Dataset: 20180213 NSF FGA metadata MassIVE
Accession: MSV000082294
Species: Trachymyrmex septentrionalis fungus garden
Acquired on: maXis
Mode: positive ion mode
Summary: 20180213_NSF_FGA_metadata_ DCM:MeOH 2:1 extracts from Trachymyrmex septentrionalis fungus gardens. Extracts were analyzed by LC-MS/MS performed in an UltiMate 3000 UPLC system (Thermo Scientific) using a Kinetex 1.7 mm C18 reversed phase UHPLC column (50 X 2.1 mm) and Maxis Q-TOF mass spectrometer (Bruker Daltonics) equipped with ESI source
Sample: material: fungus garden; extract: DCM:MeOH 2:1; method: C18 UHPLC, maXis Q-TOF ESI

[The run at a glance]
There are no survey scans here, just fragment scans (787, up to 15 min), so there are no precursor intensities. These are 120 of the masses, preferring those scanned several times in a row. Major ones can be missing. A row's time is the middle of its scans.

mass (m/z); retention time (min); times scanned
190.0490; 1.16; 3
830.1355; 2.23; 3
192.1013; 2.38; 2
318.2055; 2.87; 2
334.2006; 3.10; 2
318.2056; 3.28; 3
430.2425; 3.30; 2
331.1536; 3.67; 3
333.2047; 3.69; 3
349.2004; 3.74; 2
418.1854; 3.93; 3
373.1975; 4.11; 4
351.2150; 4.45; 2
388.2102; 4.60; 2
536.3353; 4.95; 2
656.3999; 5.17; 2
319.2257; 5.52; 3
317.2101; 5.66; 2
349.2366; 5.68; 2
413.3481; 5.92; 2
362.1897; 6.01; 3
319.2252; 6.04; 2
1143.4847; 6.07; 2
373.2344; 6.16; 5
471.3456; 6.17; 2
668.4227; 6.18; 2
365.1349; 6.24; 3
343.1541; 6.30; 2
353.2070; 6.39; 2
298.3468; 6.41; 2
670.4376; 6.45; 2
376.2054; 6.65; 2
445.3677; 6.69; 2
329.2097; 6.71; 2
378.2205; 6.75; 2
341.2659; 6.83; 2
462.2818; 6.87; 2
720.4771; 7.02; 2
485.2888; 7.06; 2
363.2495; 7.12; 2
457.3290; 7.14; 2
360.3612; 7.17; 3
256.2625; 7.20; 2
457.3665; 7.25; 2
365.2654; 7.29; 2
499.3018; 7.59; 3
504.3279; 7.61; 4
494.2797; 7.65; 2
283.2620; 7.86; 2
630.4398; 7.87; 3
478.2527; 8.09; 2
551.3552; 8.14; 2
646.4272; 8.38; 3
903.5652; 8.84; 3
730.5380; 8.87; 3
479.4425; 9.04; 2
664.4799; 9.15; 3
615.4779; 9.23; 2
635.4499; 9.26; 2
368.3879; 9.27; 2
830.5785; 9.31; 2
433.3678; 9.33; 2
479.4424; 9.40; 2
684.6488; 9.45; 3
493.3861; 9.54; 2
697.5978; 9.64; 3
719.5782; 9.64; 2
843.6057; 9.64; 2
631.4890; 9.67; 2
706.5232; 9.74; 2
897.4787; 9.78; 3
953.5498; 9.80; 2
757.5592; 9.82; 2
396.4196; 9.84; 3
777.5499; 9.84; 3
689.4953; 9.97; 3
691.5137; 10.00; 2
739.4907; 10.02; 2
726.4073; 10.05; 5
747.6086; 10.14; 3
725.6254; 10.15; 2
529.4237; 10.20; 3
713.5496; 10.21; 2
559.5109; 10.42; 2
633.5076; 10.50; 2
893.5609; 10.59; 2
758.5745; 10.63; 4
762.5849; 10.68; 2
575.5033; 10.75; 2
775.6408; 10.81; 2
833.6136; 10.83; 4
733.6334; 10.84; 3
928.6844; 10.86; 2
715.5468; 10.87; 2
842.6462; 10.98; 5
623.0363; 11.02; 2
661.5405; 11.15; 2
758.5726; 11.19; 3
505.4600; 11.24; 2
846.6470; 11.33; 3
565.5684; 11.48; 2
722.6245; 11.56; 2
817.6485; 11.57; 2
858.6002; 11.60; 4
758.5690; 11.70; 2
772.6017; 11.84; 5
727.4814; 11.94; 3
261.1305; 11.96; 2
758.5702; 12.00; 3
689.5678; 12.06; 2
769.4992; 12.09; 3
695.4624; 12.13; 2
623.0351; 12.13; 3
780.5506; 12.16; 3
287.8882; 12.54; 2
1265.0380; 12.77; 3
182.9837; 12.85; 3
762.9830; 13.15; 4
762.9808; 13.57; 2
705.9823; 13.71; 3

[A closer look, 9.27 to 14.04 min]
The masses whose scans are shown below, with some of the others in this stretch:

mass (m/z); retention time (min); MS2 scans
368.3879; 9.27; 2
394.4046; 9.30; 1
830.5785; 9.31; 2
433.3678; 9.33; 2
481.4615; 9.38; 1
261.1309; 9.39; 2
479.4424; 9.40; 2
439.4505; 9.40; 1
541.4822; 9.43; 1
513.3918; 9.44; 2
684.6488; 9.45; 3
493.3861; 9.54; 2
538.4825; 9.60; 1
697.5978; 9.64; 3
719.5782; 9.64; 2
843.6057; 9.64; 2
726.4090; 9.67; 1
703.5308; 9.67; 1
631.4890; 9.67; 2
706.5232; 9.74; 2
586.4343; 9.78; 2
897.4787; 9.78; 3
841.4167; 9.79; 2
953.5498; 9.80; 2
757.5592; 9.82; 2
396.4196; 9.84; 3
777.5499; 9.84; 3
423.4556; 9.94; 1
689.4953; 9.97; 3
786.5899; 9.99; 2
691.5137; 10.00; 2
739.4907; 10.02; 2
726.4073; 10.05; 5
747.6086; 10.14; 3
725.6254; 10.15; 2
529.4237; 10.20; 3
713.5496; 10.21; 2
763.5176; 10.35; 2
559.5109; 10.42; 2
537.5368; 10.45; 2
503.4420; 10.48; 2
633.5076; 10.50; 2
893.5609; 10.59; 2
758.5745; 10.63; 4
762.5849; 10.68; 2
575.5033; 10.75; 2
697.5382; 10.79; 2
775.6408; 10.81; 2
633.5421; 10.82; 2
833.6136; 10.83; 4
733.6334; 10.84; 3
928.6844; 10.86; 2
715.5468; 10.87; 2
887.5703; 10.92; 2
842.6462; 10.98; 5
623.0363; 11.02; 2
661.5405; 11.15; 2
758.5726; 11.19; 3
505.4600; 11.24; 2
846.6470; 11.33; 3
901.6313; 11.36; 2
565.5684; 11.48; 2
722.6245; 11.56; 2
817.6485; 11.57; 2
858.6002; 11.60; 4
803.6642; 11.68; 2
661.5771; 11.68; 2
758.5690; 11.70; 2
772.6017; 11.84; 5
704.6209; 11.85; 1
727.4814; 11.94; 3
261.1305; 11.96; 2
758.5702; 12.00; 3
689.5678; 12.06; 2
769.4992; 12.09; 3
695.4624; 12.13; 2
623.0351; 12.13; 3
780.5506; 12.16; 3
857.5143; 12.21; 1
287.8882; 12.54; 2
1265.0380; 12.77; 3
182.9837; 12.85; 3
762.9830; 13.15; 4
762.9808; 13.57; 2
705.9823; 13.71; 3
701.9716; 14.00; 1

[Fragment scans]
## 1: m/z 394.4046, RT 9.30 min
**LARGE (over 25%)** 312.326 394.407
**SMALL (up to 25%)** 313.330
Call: Ion C26H52NO+, likely [M+H]+ of C26H51NO; structure open. Likely class: Fatty Acyls.
Fragment ions:
394.407 precursor
312.326 C20H42NO+ (loss of C6H10)
Structure candidates for C26H51NO [M+H]+, most likely first:
CCCCCCCCCCCCCCCCCCCC(=O)NC1CCCCC1 (in silico): 17%
not listed: 83%

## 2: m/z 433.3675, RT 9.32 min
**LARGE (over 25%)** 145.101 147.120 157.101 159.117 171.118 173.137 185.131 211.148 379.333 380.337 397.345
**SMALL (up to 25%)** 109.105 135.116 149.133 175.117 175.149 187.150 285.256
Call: Ion formula C28H49O3+; adduct and structure open. Likely class: Steroids and steroid derivatives.
Fragment ions:
397.345 C28H45O+ (loss of 2 H2O)
379.333 C28H43+ (loss of 3 H2O)
285.256 C21H33+
211.148 C16H19+
185.131 C14H17+
159.117 C12H15+
157.101 C12H13+
149.133 C11H17+
145.101 C11H13+
135.116 C10H15+

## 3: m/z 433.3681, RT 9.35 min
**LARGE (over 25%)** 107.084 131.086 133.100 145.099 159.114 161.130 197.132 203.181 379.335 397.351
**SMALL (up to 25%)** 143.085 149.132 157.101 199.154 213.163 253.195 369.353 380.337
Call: Best ion formula, uncertain: C28H49O3+. Likely class: Steroids and steroid derivatives.
Fragment ions:
379.335 C28H43+ (loss of 3 H2O)
369.353 C27H45+ (loss of CH2O2 + H2O)
213.163 C16H21+
203.181 C15H23+
197.132 C15H17+
157.101 C12H13+
149.132 C11H17+
143.085 C11H11+
133.100 C10H13+
131.086 C10H11+
107.084 C8H11+
Structure candidates for C28H48O3 [M+H]+, most likely first:
24-methylene-5alpha-cholestan-3alpha,12alpha,16alpha-triol, C=C(CCC(C)C1C(O)CC2C3CCC4CC(O)CCC4(C)C3CC(O)C21C)C(C)C: 13%
not listed: 87%

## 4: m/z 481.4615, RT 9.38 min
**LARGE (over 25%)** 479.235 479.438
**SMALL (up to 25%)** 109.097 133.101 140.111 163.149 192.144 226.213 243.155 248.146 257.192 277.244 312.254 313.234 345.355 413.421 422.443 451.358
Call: By mass alone: 163.149 C12H19+, 133.101 C10H13+.

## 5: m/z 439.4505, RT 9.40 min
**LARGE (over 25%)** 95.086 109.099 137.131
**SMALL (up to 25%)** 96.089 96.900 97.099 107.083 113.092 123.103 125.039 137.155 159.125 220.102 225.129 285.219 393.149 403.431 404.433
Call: Best ion formula, uncertain: C29H59O2+. Likely class: Fatty Acyls.
Fragment ions:
403.431 C29H55+ (loss of 2 H2O)
137.131 C10H17+
95.086 C7H11+
Structure candidates for C29H58O2 [M+H]+, most likely first:
Nonacosylic acid, CCCCCCCCCCCCCCCCCCCCCCCCCCCCC(=O)O: 7%
16-hydroxynonacosan-10-one, CCCCCCCCCCCCCC(O)CCCCCC(=O)CCCCCCCCC: 3%
not listed: 90%

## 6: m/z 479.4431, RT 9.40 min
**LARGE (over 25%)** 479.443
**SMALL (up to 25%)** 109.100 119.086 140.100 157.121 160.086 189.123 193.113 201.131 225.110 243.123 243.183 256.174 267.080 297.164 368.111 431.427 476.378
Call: By mass alone: 119.086 C9H11+.

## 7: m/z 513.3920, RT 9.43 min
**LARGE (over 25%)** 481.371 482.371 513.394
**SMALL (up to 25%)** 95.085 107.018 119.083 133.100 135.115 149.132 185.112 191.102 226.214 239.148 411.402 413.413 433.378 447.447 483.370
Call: Best ion formula, uncertain: C31H54NaO4+.

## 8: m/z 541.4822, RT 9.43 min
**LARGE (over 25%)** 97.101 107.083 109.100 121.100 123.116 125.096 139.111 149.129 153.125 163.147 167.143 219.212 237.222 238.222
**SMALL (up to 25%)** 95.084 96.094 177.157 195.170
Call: Best ion formula, uncertain: C33H65O5+. A better scan would help confirm this.

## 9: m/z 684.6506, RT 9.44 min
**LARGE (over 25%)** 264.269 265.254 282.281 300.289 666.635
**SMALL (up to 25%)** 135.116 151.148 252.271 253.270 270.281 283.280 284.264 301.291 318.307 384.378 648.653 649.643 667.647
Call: Ion formula C42H86NO5+; adduct and structure open. A better scan would help confirm this.
Fragment ions:
666.635 C42H84NO4+ (loss of H2O)
300.289 C18H38NO2+
270.281 C17H36NO+
265.254 C18H33O+
264.269 C18H34N+
151.148 C11H19+
135.116 C10H15+

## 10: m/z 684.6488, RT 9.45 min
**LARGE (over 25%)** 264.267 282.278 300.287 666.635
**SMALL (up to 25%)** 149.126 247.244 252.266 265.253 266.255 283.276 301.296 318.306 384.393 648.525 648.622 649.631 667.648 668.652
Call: Tentatively the lipid Cer 42:0;O4 (C42H85NO5, [M+H]+).
Fragment ions:
666.635 C42H84NO4+ (loss of H2O)
648.622 C42H82NO3+ (loss of 2 H2O)
300.287 C18H38NO2+
282.278 C18H36NO+
265.253 C18H33O+
264.267 C18H34N+
252.266 C17H34N+

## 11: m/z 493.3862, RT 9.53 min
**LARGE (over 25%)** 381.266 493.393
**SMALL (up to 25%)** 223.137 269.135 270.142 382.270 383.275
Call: Candidate ion formulas, none certain: C30H53O5+ 0.26.

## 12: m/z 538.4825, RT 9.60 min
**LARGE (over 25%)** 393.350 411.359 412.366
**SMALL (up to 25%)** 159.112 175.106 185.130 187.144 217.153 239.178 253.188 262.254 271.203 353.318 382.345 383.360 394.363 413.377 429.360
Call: Best ion formula, uncertain: C33H64NO4+. Much of the strong signal is not assigned to this ion.

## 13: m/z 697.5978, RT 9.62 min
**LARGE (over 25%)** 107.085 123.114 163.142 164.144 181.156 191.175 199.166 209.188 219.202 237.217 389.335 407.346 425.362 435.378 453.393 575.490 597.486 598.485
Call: By mass alone: 107.085 C8H11+.

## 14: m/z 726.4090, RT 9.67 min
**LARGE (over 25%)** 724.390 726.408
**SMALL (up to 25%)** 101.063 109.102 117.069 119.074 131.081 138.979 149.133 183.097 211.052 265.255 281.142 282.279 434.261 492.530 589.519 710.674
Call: By mass alone: 149.133 C11H17+, 109.102 C8H13+.

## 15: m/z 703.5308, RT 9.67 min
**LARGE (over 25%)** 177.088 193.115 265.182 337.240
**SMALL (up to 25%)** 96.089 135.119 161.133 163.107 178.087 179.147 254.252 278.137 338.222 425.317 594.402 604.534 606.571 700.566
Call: By mass alone: 161.133 C12H17+.

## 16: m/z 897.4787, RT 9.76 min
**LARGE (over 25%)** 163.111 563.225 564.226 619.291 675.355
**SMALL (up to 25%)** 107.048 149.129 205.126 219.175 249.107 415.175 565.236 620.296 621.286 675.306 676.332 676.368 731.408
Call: Best ion formula, uncertain: C53H69O12+.
Fragment ions:
675.355 C40H51O9+
619.291 C36H43O9+
563.225 C32H35O9+
415.175 C23H27O7+
219.175 C15H23O+
163.111 C11H15O+
107.048 C7H7O+
Structure candidates for C53H68O12 [M+H]+, most likely first:
CC(C)(C)c1cc(CCC(=O)OCC(COC(=O)CCc2ccc(O)cc2)(COC(=O)CCc2ccc(O)cc2)COC(=O)CCc2cc(C(C)(C)C)c(O)c(C(C)(C)C)c2)ccc1O (in silico): 14%
not listed: 86%

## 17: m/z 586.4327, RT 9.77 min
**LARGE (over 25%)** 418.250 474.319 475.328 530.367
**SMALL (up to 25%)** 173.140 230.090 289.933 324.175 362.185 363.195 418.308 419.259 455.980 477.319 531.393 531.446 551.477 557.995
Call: Best ion formula, uncertain: C36H61NO3P+. A better scan would help confirm this. Much of the strong signal is not assigned to this ion.

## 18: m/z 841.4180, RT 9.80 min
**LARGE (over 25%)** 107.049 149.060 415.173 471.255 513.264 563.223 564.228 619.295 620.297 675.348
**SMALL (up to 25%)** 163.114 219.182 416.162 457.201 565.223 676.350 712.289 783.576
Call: Best ion formula, uncertain: C49H61O12+. A better scan would help confirm this.
Fragment ions:
563.223 C32H35O9+
457.201 C29H29O5+
415.173 C23H27O7+
149.060 C9H9O2+
107.049 C7H7O+
Structure candidates for C49H60O12 [M+H]+, most likely first:
CC(C)(C)c1cc(CCC(=O)OCC(COC(=O)CCc2ccc(O)cc2)(COC(=O)CCc2ccc(O)cc2)COC(=O)CCc2ccc(O)cc2)cc(C(C)(C)C)c1O: 23%
not listed: 77%

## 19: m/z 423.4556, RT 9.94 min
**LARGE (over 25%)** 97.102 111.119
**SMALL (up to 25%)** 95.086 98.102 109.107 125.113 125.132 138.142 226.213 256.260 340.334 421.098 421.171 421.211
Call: By mass alone: 125.132 C9H17+, 97.102 C7H13+, 95.086 C7H11+.

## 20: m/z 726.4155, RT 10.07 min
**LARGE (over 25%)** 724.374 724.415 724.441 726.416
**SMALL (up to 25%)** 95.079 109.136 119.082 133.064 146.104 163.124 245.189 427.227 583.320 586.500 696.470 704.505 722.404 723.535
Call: Unassigned.

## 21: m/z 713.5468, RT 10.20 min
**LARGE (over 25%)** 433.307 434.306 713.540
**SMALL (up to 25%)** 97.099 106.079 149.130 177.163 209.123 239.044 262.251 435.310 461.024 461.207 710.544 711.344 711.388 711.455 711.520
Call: Tentatively the lipid PA 38:1 (C41H79O8P, [M+H-H2O]+).
Fragment ions:
713.540 precursor
433.307 C23H46O5P+
239.044 C11H12O4P+
177.163 C13H21+

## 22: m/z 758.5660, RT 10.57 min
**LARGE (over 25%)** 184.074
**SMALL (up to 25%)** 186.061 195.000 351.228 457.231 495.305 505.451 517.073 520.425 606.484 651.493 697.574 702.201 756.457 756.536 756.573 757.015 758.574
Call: phosphatidylcholine; PC 34:2; C42H80NO8P; [M+H]+. Only the total of carbons and double bonds is known.
Fragment ions:
758.574 precursor
651.493 C35H72O8P+
495.305 C24H48O8P+
351.228 C17H36O5P+

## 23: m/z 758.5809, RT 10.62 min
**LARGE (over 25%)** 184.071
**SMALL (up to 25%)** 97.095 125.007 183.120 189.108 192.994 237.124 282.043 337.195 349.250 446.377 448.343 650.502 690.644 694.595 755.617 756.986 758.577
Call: Tentatively the lipid SM 36:4;O3 (C41H77N2O7P, [M+NH4]+).
Fragment ions:
758.577 precursor
448.343 C27H46NO4+
184.071 C7H10N3O3+

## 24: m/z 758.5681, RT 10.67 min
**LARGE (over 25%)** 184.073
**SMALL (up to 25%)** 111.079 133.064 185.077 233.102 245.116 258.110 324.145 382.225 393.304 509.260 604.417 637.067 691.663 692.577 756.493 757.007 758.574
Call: Fragments are those of a phosphatidylcholine. Mass fits PC 34:2, C42H80NO8P, as [M+H]+.
Fragment ions:
758.574 precursor
258.110 C8H21NO6P+
184.073 C5H15NO4P+
133.064 C9H9O+
111.079 C7H11O+

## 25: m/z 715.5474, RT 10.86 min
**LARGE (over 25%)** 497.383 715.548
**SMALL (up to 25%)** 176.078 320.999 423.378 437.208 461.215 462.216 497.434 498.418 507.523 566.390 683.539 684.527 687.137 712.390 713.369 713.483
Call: Best ion formula, uncertain: C42H76NaO7+. Another ion of the same compound would help confirm this.

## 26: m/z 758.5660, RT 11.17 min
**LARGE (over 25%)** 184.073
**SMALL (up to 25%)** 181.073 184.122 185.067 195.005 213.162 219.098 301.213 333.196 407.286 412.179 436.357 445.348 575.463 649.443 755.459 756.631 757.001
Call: PC 34:2, C42H80NO8P, [M+H]+; phosphatidylcholine by its class-specific fragments.
Fragment ions:
575.463 C36H63O5+
436.357 C23H51NO4P+
301.213 C20H29O2+
213.162 C16H21+
195.005 C5H8O6P+
184.073 C5H15NO4P+

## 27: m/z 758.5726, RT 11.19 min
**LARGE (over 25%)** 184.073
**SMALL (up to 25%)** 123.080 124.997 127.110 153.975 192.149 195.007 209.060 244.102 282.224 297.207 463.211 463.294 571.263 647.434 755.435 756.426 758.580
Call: Lipid: PC 34:2 (C42H80NO8P, [M+H]+).
Fragment ions:
297.207 C17H29O4+
209.060 C14H9O2+
184.073 C5H15NO4P+
123.080 C8H11O+

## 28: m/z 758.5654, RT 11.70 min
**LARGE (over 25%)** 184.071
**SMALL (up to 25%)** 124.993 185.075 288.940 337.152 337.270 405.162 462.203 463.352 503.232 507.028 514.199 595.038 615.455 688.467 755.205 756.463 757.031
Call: phosphatidylcholine; PC 34:2; C42H80NO8P; [M+H]+.
Fragment ions:
463.352 C25H52O5P+
337.270 C21H37O3+

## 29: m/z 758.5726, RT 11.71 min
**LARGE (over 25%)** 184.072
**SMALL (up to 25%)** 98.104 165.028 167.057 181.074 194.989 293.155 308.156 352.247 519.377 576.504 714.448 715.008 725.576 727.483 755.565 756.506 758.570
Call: phosphatidylcholine; PC 34:2; C42H80NO8P; [M+H]+. Sum composition; the individual chains are not resolved.
Fragment ions:
758.570 precursor
519.377 C28H56O6P+
352.247 C20H34NO4+
293.155 C20H21O2+
184.072 C5H15NO4P+

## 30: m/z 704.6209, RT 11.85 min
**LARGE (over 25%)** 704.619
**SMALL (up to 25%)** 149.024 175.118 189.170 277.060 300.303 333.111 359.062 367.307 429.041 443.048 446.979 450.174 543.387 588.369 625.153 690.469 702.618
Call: Best ion formula, uncertain: C42H83NNaO5+. Another ion of the same compound would help confirm this. Much of the strong signal is not assigned to this ion.

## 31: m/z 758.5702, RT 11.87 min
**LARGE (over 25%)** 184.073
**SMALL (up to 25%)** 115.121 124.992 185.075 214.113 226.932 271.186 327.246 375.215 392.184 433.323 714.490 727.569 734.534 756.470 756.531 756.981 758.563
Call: Fragments are those of a phosphatidylcholine. Mass fits PC 34:2, C42H80NO8P, as [M+H]+.
Fragment ions:
758.563 precursor
184.073 C5H15NO4P+

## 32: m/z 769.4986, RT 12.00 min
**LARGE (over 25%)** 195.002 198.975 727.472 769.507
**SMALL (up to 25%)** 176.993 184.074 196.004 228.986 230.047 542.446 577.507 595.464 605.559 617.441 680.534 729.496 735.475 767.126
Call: Best ion formula, uncertain: C40H75NaO10P+.
Fragment ions:
228.986 C6H7NaO6P+
198.975 C5H5NaO5P+
195.002 C3H9NaO6P+

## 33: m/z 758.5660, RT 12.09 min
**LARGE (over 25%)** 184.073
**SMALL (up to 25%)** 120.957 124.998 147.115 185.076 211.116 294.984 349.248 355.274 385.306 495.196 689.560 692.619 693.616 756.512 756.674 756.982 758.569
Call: Fragments are those of a phosphatidylcholine. Mass fits PC 34:2, C42H80NO8P, as [M+H]+.
Fragment ions:
758.569 precursor
184.073 C5H15NO4P+

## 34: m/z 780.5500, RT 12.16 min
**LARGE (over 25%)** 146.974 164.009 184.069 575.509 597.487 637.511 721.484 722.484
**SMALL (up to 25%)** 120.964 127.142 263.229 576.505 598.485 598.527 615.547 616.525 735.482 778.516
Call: Ion formula C42H80NNaO8P+; adduct and structure open. Another ion of the same compound would help confirm this.
Fragment ions:
615.547 C37H76O4P+

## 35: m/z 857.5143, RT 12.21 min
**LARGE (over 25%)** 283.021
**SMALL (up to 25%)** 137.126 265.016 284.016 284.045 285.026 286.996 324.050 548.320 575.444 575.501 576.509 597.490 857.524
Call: Ion C43H79NaO13P+, likely [M+Na]+ of C43H79O13P; structure open. Likely class: Glycerophospholipids.

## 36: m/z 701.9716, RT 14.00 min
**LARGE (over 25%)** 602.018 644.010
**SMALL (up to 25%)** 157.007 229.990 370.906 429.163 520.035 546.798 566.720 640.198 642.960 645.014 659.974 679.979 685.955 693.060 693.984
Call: Formula only (level 4): C20H23BrFNO18, [M+K]+.
Fragment ions:
644.010 C20H23BrNO18+ (loss of FK)
602.018 C19H22BrFNO15+ (loss of CHKO3)

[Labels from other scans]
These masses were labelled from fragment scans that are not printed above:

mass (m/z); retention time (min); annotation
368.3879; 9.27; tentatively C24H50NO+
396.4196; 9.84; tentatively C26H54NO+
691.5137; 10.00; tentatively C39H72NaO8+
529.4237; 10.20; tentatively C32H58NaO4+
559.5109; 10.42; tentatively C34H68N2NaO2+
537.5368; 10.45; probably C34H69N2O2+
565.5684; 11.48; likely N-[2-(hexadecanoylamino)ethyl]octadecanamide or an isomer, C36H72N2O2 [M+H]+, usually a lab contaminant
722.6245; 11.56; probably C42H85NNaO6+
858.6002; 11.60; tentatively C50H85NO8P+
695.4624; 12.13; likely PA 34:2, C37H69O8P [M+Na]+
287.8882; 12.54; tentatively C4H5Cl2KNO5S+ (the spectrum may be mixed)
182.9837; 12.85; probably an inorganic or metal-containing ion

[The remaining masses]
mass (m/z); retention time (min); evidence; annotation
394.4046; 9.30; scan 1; probably C26H51NO [M+H]+
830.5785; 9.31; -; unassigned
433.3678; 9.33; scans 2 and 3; C28H49O3+
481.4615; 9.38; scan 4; unassigned
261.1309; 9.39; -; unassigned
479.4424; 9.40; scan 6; unassigned
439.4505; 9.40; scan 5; tentatively C29H59O2+
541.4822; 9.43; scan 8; tentatively C33H65O5+
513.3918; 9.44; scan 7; tentatively C31H54NaO4+
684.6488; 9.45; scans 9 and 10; tentatively Cer 42:0;O4, C42H85NO5 [M+H]+
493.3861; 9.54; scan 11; unassigned
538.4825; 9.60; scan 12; tentatively C33H64NO4+ (the spectrum may be mixed)
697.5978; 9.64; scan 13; unassigned
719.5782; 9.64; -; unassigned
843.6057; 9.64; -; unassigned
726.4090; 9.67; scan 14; unassigned
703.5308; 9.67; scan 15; unassigned
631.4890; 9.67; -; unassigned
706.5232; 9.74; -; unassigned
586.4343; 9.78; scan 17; tentatively C36H61NO3P+ (the spectrum may be mixed)
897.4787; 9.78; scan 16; tentatively C53H69O12+
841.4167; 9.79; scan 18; tentatively C49H61O12+
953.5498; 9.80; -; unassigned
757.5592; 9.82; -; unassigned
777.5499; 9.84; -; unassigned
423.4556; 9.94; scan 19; unassigned
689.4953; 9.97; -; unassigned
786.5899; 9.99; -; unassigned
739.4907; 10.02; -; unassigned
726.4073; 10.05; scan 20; unassigned
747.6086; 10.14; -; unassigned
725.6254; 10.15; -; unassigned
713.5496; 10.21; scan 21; tentatively PA 38:1, C41H79O8P [M+H-H2O]+
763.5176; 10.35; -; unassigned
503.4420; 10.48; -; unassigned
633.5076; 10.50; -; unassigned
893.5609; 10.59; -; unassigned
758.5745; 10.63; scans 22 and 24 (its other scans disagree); PC 34:2, C42H80NO8P [M+H]+
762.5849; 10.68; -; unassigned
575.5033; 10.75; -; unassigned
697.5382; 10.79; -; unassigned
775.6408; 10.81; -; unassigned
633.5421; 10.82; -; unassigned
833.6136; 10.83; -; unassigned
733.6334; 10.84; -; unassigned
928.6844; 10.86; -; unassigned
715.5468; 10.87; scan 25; tentatively C42H76NaO7+
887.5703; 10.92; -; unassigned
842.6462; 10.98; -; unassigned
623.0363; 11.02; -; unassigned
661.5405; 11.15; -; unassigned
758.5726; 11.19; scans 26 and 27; PC 34:2, C42H80NO8P [M+H]+
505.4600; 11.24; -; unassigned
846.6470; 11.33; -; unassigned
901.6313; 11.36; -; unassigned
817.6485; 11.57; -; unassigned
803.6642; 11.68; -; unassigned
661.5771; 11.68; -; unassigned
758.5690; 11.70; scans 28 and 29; PC 34:2, C42H80NO8P [M+H]+
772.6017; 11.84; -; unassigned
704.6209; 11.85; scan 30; tentatively C42H83NNaO5+ (the spectrum may be mixed)
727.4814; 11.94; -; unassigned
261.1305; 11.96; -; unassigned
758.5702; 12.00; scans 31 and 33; PC 34:2, C42H80NO8P [M+H]+
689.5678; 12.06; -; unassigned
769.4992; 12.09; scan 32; tentatively C40H75NaO10P+
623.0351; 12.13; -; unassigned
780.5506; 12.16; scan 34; probably C42H80NNaO8P+
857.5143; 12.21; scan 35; probably C43H79O13P [M+Na]+
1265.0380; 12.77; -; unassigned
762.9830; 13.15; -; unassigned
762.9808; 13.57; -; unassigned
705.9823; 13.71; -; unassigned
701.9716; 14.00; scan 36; probably C20H23BrFNO18 [M+K]+